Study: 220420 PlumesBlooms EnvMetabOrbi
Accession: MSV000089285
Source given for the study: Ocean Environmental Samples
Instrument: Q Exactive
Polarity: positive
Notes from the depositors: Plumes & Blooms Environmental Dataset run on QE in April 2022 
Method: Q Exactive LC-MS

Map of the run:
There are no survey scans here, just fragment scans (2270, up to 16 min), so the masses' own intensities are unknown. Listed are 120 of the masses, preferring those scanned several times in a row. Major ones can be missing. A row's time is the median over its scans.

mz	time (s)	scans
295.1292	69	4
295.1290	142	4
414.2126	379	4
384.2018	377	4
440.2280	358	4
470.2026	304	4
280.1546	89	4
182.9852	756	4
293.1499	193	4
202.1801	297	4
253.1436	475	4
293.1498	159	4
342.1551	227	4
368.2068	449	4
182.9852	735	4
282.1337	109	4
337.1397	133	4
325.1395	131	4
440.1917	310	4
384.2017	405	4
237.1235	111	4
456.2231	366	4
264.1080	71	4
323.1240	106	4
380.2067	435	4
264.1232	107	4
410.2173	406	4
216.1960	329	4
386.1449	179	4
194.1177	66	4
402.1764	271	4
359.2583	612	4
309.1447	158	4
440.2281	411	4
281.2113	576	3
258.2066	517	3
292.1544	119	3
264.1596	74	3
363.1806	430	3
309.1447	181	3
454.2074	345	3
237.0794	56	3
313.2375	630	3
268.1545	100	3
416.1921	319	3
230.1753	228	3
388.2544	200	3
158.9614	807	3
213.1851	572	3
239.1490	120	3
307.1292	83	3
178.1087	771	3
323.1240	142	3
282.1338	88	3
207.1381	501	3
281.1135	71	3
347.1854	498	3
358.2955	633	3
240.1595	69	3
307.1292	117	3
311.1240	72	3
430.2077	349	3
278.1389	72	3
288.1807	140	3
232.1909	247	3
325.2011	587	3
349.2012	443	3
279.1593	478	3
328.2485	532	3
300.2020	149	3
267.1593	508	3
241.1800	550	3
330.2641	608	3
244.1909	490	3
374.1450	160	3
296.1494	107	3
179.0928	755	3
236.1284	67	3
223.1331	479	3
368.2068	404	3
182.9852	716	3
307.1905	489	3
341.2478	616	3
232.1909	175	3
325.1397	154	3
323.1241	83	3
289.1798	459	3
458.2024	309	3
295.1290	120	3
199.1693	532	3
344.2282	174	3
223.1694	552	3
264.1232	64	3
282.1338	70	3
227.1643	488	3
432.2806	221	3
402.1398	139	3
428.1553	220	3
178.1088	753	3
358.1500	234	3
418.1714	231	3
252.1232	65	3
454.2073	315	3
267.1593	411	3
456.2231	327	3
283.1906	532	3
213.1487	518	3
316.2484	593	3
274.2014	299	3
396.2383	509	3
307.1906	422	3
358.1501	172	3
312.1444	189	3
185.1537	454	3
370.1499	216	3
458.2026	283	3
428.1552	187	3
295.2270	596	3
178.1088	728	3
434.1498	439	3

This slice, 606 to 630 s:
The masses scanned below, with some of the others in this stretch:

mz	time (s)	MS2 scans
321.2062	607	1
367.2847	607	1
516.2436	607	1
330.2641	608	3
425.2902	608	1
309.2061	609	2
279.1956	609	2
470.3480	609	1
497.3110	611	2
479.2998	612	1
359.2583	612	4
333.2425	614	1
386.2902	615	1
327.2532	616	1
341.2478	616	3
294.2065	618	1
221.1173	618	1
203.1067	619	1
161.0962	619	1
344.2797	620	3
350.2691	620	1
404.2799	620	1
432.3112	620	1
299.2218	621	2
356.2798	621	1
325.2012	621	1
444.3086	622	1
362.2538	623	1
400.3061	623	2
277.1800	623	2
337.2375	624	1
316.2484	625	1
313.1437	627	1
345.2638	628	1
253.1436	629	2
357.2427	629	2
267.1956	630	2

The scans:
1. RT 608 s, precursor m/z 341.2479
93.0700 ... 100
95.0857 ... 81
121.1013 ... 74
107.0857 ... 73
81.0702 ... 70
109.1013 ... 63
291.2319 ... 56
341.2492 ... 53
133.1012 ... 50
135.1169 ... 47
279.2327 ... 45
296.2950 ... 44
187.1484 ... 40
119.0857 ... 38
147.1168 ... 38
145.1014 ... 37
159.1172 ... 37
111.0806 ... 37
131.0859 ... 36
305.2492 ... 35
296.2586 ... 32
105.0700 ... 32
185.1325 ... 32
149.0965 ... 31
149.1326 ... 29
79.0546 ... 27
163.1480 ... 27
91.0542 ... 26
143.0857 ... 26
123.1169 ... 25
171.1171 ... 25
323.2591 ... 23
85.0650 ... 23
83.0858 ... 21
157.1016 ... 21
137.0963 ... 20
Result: The ion is C23H33O2+. Confidence 0.98.
Peak assignments:
- 79.0546 = C6H7+
- 81.0702 = C6H9+
- 83.0858 = C6H11+
- 85.0650 = C5H9O+
- 91.0542 = C7H7+
- 93.0700 = C7H9+
- 95.0857 = C7H11+
- 105.0700 = C8H9+
- 107.0857 = C8H11+
- 109.1013 = C8H13+
- 111.0806 = C7H11O+
- 119.0857 = C9H11+
- 123.1169 = C9H15+
- 131.0859 = C10H11+
- 135.1169 = C10H15+
- 137.0963 = C9H13O+
- 143.0857 = C11H11+
- 147.1168 = C11H15+
- 149.0965 = C10H13O+
- 149.1326 = C11H17+
- 157.1016 = C12H13+
- 159.1172 = C12H15+
- 163.1480 = C12H19+
- 171.1171 = C13H15+
- 185.1325 = C14H17+
- 187.1484 = C14H19+
- 291.2319 = C19H31O2+ loss of C4H2
- 341.2492 = C23H33O2+ (precursor)

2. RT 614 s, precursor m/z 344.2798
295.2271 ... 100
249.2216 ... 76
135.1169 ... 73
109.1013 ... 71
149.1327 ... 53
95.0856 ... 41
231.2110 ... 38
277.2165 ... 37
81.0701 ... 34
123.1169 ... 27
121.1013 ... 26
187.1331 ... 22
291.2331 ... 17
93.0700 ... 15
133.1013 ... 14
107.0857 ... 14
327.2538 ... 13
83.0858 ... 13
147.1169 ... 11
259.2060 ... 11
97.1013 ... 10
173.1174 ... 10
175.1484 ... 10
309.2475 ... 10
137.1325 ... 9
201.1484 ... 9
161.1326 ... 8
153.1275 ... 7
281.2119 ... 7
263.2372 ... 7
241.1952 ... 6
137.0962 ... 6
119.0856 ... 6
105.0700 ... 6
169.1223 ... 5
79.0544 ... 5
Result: The ion is C19H38NO4+. Confidence 1.00.
Peak assignments:
- 79.0544 = C6H7+
- 81.0701 = C6H9+
- 83.0858 = C6H11+
- 93.0700 = C7H9+
- 95.0856 = C7H11+
- 97.1013 = C7H13+
- 105.0700 = C8H9+
- 107.0857 = C8H11+
- 109.1013 = C8H13+
- 119.0856 = C9H11+
- 123.1169 = C9H15+
- 135.1169 = C10H15+
- 137.0962 = C9H13O+
- 137.1325 = C10H17+
- 147.1169 = C11H15+
- 149.1327 = C11H17+
- 153.1275 = C10H17O+
- 161.1326 = C12H17+
- 169.1223 = C10H17O2+
- 173.1174 = C9H17O3+
- 175.1484 = C13H19+
- 187.1331 = C10H19O3+
- 201.1484 = C11H21O3+
- 231.2110 = C17H27+
- 241.1952 = C18H25+
- 249.2216 = C17H29O+
- 259.2060 = C18H27O+
- 263.2372 = C18H31O+
- 277.2165 = C18H29O2+
- 281.2119 = C17H29O3+
- 291.2331 = C19H31O2+ loss of 2 H2O + NH3
- 295.2271 = C18H31O3+
- 327.2538 = C19H35O4+ loss of NH3

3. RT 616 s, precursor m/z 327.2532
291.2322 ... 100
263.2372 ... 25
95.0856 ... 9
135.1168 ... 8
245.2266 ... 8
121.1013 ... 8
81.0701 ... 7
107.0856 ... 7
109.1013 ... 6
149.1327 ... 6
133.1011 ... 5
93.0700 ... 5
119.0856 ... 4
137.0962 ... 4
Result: The ion is C19H35O4+. Confidence 1.00.
Peak assignments:
- 81.0701 = C6H9+
- 93.0700 = C7H9+
- 95.0856 = C7H11+
- 107.0856 = C8H11+
- 109.1013 = C8H13+
- 119.0856 = C9H11+
- 135.1168 = C10H15+
- 137.0962 = C9H13O+
- 149.1327 = C11H17+
- 245.2266 = C18H29+
- 263.2372 = C18H31O+ loss of CH2O2 + H2O
- 291.2322 = C19H31O2+ loss of 2 H2O

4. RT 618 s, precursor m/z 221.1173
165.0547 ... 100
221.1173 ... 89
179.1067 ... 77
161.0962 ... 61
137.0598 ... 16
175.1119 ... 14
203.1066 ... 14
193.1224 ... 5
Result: The ion is C13H17O3+. Confidence 1.00.
Peak assignments:
- 137.0598 = C8H9O2+ loss of C5H8O
- 161.0962 = C11H13O+ loss of C2H4O2
- 165.0547 = C9H9O3+ loss of C4H8
- 175.1119 = C12H15O+ loss of CH2O2
- 179.1067 = C11H15O2+ loss of C2H2O
- 193.1224 = C12H17O2+ loss of CO
- 203.1066 = C13H15O2+ loss of H2O
- 221.1173 = C13H17O3+ (precursor)

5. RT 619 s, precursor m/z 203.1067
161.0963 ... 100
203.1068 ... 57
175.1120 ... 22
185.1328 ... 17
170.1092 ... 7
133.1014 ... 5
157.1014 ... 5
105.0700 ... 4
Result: The ion is C13H15O2+. Confidence 1.00.
Peak assignments:
- 105.0700 = C8H9+ loss of C5H6O2
- 157.1014 = C12H13+ loss of CH2O2
- 161.0963 = C11H13O+ loss of C2H2O
- 175.1120 = C12H15O+ loss of CO
- 203.1068 = C13H15O2+ (precursor)

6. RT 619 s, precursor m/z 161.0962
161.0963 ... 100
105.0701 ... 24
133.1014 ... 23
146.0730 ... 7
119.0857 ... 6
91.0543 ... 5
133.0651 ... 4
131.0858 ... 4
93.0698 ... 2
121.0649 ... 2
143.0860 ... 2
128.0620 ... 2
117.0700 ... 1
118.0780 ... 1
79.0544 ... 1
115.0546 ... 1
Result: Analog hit: 4-Phenyl-3-buten-2-one | CC(=O)C=Cc1ccccc1 | [M+H]+ | delta +14.0157 | +CH2. 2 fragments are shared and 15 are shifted. Formula C11H12O, [M+H]+. Probably one more CH2 (methylated form or homolog); the site is not known. Treat the relationship as a lead only.
Peak assignments:
- 79.0544 = C6H7+ loss of C5H6O
- 91.0543 = C7H7+ loss of C4H6O
- 93.0698 = C7H9+ loss of C4H4O
- 105.0701 = C8H9+ loss of C3H4O
- 115.0546 = C9H7+ loss of C2H6O
- 117.0700 = C9H9+ loss of C2H4O
- 119.0857 = C9H11+ loss of C2H2O
- 121.0649 = C8H9O+ loss of C3H4
- 131.0858 = C10H11+ loss of CH2O
- 143.0860 = C11H11+ loss of H2O
- 146.0730 = C10H10O+•
- 161.0963 = C11H13O+ (precursor)

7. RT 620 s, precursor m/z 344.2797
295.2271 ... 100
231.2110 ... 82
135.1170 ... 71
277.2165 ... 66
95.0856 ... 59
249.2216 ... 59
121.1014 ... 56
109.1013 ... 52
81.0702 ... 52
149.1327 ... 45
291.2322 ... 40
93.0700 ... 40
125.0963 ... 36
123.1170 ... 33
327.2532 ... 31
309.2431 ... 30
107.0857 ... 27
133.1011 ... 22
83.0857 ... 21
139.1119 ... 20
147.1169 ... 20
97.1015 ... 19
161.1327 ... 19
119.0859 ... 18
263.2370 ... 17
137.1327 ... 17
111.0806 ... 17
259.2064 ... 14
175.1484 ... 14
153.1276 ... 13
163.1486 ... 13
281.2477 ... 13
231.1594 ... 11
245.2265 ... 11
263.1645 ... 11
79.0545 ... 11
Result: C19H38NO4+; most likely C19H34O4 as [M+NH4]+. No structure assigned. Confidence 0.97.
Peak assignments:
- 79.0545 = C6H7+
- 81.0702 = C6H9+
- 83.0857 = C6H11+
- 93.0700 = C7H9+
- 95.0856 = C7H11+
- 97.1015 = C7H13+
- 107.0857 = C8H11+
- 109.1013 = C8H13+
- 111.0806 = C7H11O+
- 119.0859 = C9H11+
- 123.1170 = C9H15+
- 125.0963 = C8H13O+
- 135.1170 = C10H15+
- 137.1327 = C10H17+
- 139.1119 = C9H15O+
- 147.1169 = C11H15+
- 149.1327 = C11H17+
- 153.1276 = C10H17O+
- 161.1327 = C12H17+
- 163.1486 = C12H19+
- 175.1484 = C13H19+
- 231.1594 = C12H23O4+
- 231.2110 = C17H27+
- 245.2265 = C18H29+
- 249.2216 = C17H29O+
- 259.2064 = C18H27O+
- 263.2370 = C18H31O+
- 277.2165 = C18H29O2+
- 281.2477 = C18H33O2+ loss of CH5NO2
- 291.2322 = C19H31O2+ loss of 2 H2O + NH3
- 295.2271 = C18H31O3+
- 309.2431 = C19H33O3+ loss of H2O + NH3
- 327.2532 = C19H35O4+ loss of NH3

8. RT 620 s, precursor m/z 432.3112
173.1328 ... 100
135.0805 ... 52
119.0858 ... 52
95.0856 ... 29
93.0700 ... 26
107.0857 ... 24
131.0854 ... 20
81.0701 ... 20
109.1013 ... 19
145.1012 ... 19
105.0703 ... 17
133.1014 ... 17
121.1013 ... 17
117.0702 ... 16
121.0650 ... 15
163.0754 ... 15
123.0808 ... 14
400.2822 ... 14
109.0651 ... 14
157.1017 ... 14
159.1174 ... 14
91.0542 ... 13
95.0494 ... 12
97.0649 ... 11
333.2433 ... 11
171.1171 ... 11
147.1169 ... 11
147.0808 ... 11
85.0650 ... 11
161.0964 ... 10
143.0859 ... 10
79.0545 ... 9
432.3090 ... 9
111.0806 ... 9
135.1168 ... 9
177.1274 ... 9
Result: The ion is C26H42NO4+. Confidence 0.99.
Peak assignments:
- 79.0545 = C6H7+
- 81.0701 = C6H9+
- 85.0650 = C5H9O+
- 91.0542 = C7H7+
- 93.0700 = C7H9+
- 95.0494 = C6H7O+
- 95.0856 = C7H11+
- 97.0649 = C6H9O+
- 105.0703 = C8H9+
- 107.0857 = C8H11+
- 109.0651 = C7H9O+
- 109.1013 = C8H13+
- 111.0806 = C7H11O+
- 117.0702 = C9H9+
- 119.0858 = C9H11+
- 121.0650 = C8H9O+
- 123.0808 = C8H11O+
- 131.0854 = C10H11+
- 135.0805 = C9H11O+
- 135.1168 = C10H15+
- 143.0859 = C11H11+
- 147.0808 = C10H11O+
- 147.1169 = C11H15+
- 157.1017 = C12H13+
- 159.1174 = C12H15+
- 161.0964 = C11H13O+
- 163.0754 = C10H11O2+
- 171.1171 = C13H15+
- 173.1328 = C13H17+
- 177.1274 = C12H17O+
- 333.2433 = C21H33O3+ loss of C5H9NO
- 432.3090 = C26H42NO4+ (precursor)

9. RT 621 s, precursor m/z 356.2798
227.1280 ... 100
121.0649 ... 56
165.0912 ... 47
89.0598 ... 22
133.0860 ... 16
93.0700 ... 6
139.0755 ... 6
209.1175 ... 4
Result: The ion is C20H38NO4+. Confidence 1.00. Likely class: Benzene and substituted derivatives.
Peak assignments:
- 93.0700 = C7H9+
- 121.0649 = C8H9O+
- 139.0755 = C8H11O2+
- 165.0912 = C10H13O2+
- 227.1280 = C12H19O4+

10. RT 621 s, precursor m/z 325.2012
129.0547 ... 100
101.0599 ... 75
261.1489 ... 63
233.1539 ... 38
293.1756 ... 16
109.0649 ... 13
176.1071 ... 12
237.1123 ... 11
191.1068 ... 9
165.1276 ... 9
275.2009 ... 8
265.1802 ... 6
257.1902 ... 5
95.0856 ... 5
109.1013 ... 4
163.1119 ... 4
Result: The ion is C18H29O5+. Confidence 0.97.
Peak assignments:
- 95.0856 = C7H11+
- 101.0599 = C5H9O2+
- 109.0649 = C7H9O+
- 109.1013 = C8H13+
- 129.0547 = C6H9O3+
- 163.1119 = C11H15O+
- 165.1276 = C11H17O+
- 191.1068 = C12H15O2+
- 233.1539 = C15H21O2+ loss of C3H8O3
- 237.1123 = C13H17O4+ loss of C5H12O
- 261.1489 = C16H21O3+
- 265.1802 = C16H25O3+ loss of C2H4O2
- 293.1756 = C17H25O4+ loss of CH4O

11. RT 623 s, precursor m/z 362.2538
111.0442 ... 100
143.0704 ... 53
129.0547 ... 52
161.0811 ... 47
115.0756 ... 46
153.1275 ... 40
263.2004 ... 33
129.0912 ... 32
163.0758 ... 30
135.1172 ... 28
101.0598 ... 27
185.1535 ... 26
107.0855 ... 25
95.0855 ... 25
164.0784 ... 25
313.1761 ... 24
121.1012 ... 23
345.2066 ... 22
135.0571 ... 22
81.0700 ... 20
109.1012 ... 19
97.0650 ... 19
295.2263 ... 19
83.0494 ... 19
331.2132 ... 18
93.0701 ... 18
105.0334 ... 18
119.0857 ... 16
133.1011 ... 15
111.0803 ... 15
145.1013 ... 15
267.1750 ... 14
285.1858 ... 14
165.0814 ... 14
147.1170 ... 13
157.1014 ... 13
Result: C18H36NO6+; most likely C18H32O6 as [M+NH4]+. No structure assigned. Confidence 0.93. Likely class: Fatty Acyls.
Peak assignments:
- 81.0700 = C6H9+
- 83.0494 = C5H7O+
- 93.0701 = C7H9+
- 95.0855 = C7H11+
- 97.0650 = C6H9O+
- 101.0598 = C5H9O2+
- 105.0334 = C7H5O+
- 107.0855 = C8H11+
- 109.1012 = C8H13+
- 111.0442 = C6H7O2+
- 111.0803 = C7H11O+
- 115.0756 = C6H11O2+
- 119.0857 = C9H11+
- 129.0547 = C6H9O3+
- 129.0912 = C7H13O2+
- 135.1172 = C10H15+
- 143.0704 = C7H11O3+
- 147.1170 = C11H15+
- 153.1275 = C10H17O+
- 157.1014 = C12H13+
- 161.0811 = C7H13O4+
- 163.0758 = C10H11O2+
- 185.1535 = C11H21O2+
- 263.2004 = C17H27O2+

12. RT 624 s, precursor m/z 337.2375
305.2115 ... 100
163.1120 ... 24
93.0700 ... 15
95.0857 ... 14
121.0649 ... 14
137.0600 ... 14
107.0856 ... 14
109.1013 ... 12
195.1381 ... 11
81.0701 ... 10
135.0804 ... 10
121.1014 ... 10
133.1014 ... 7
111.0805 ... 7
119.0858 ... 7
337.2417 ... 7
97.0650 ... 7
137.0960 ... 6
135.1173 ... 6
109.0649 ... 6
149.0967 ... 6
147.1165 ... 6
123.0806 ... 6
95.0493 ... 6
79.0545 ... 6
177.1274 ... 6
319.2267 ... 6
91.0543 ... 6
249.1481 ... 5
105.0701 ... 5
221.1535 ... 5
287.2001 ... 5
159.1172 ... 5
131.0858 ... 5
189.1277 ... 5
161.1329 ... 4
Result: The ion is C20H33O4+. Confidence 1.00.
Peak assignments:
- 79.0545 = C6H7+
- 81.0701 = C6H9+
- 91.0543 = C7H7+
- 93.0700 = C7H9+
- 95.0493 = C6H7O+
- 95.0857 = C7H11+
- 97.0650 = C6H9O+
- 105.0701 = C8H9+
- 107.0856 = C8H11+
- 109.0649 = C7H9O+
- 109.1013 = C8H13+
- 111.0805 = C7H11O+
- 119.0858 = C9H11+
- 121.0649 = C8H9O+
- 123.0806 = C8H11O+
- 131.0858 = C10H11+
- 135.0804 = C9H11O+
- 135.1173 = C10H15+
- 137.0600 = C8H9O2+
- 137.0960 = C9H13O+
- 147.1165 = C11H15+
- 149.0967 = C10H13O+
- 159.1172 = C12H15+
- 161.1329 = C12H17+
- 163.1120 = C11H15O+
- 177.1274 = C12H17O+
- 189.1277 = C13H17O+
- 195.1381 = C12H19O2+
- 221.1535 = C14H21O2+
- 249.1481 = C15H21O3+ loss of C5H12O
- 287.2001 = C19H27O2+
- 305.2115 = C19H29O3+ loss of CH4O
- 319.2267 = C20H31O3+ loss of H2O
- 337.2417 = C20H33O4+ (precursor)

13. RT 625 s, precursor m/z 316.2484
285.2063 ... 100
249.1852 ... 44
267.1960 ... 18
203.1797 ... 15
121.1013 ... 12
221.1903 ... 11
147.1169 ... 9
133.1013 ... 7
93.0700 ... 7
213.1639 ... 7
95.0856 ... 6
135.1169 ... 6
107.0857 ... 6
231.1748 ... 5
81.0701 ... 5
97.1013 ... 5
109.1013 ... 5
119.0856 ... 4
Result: The ion is C17H34NO4+. Confidence 1.00.
Peak assignments:
- 81.0701 = C6H9+
- 93.0700 = C7H9+
- 95.0856 = C7H11+
- 97.1013 = C7H13+
- 107.0857 = C8H11+
- 109.1013 = C8H13+
- 119.0856 = C9H11+
- 135.1169 = C10H15+
- 147.1169 = C11H15+
- 203.1797 = C15H23+
- 213.1639 = C16H21+
- 221.1903 = C15H25O+
- 231.1748 = C16H23O+
- 249.1852 = C16H25O2+
- 267.1960 = C16H27O3+
- 285.2063 = C16H29O4+ loss of CH5N

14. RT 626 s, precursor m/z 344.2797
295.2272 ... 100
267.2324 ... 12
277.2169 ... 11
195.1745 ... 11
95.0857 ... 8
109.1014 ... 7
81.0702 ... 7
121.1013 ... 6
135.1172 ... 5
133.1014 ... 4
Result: The ion is C19H38NO4+. Confidence 1.00. Likely class: Fatty Acyls.
Peak assignments:
- 81.0702 = C6H9+
- 95.0857 = C7H11+
- 109.1014 = C8H13+
- 135.1172 = C10H15+
- 195.1745 = C13H23O+
- 267.2324 = C17H31O2+ loss of C2H7NO2
- 277.2169 = C18H29O2+
- 295.2272 = C18H31O3+

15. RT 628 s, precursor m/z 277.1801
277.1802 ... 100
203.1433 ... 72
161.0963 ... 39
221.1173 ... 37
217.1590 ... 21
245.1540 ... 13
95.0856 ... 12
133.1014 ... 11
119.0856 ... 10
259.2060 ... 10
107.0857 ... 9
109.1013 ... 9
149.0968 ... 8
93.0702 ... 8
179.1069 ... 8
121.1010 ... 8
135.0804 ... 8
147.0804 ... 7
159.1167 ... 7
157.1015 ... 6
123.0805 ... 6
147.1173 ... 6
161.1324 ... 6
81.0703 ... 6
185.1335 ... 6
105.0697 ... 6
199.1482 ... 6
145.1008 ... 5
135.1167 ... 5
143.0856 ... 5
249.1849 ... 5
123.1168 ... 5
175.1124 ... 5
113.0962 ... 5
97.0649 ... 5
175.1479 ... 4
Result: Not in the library, but it fragments like Terrecyclic Acid (C=C1C(=O)CC2C3CCC(C(=O)O)C12CC3(C)C) offset by +28.0313 = +C2H4. 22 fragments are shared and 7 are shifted. Formula C17H24O3, [M+H]+. Treat the relationship as a lead only.
Peak assignments:
- 93.0702 = C7H9+
- 95.0856 = C7H11+
- 105.0697 = C8H9+
- 107.0857 = C8H11+
- 119.0856 = C9H11+
- 123.0805 = C8H11O+
- 123.1168 = C9H15+
- 135.1167 = C10H15+
- 143.0856 = C11H11+
- 147.0804 = C10H11O+
- 147.1173 = C11H15+
- 157.1015 = C12H13+
- 159.1167 = C12H15+
- 161.0963 = C11H13O+
- 161.1324 = C12H17+
- 175.1124 = C12H15O+
- 175.1479 = C13H19+
- 179.1069 = C11H15O2+ loss of C6H10O
- 185.1335 = C14H17+ loss of C3H8O3
- 199.1482 = C15H19+ loss of C2H6O3
- 203.1433 = C14H19O+ loss of C3H6O2
- 217.1590 = C15H21O+ loss of C2H4O2
- 221.1173 = C13H17O3+ loss of C4H8
- 249.1849 = C16H25O2+ loss of CO
- 277.1802 = C17H25O3+ (precursor)

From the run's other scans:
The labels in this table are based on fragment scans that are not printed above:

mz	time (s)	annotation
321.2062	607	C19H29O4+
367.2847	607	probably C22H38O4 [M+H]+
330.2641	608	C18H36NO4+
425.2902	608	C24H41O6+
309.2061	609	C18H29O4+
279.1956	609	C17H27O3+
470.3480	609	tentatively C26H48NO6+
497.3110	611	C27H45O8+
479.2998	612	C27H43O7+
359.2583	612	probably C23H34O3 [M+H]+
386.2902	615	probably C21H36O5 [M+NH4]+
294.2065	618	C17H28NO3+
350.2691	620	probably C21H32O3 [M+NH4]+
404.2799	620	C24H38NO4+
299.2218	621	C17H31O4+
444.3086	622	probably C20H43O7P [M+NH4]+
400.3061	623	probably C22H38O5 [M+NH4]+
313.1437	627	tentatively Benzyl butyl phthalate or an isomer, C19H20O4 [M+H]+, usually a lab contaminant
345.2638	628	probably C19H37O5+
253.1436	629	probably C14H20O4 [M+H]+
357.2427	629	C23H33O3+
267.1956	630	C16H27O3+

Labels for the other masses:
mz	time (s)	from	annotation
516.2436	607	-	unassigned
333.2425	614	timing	probably [M+H-2H2O]+ of the molecule that gives 386.2902 (C21H36O5)
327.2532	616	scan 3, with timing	probably [M+H]+ of the molecule that gives 344.2797 (C19H34O4)
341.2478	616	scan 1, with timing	probably [M+H-H2O]+ of the molecule that gives 359.2583 (C23H34O3)
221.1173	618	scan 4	C13H17O3+
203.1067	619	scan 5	C13H15O2+
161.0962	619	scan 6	probably C11H12O [M+H]+
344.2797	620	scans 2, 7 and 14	probably C19H34O4 [M+NH4]+
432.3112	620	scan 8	C26H42NO4+
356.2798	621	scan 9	C20H38NO4+
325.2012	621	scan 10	C18H29O5+
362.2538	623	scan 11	probably C18H32O6 [M+NH4]+
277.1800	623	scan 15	probably C17H24O3 [M+H]+
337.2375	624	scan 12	C20H33O4+
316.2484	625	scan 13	C17H34NO4+

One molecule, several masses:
- At 612 s, 2 masses probably come from one molecule, C23H34O3: 359.2583 [M+H]+ and 341.2478 [M+H-H2O]+.
- At 615 s, 2 masses probably come from one molecule, C21H36O5: 386.2902 [M+NH4]+ and 333.2425 [M+H-2H2O]+.
- At 620 s, 2 masses probably come from one molecule, C19H34O4: 344.2797 [M+NH4]+ and 327.2532 [M+H]+.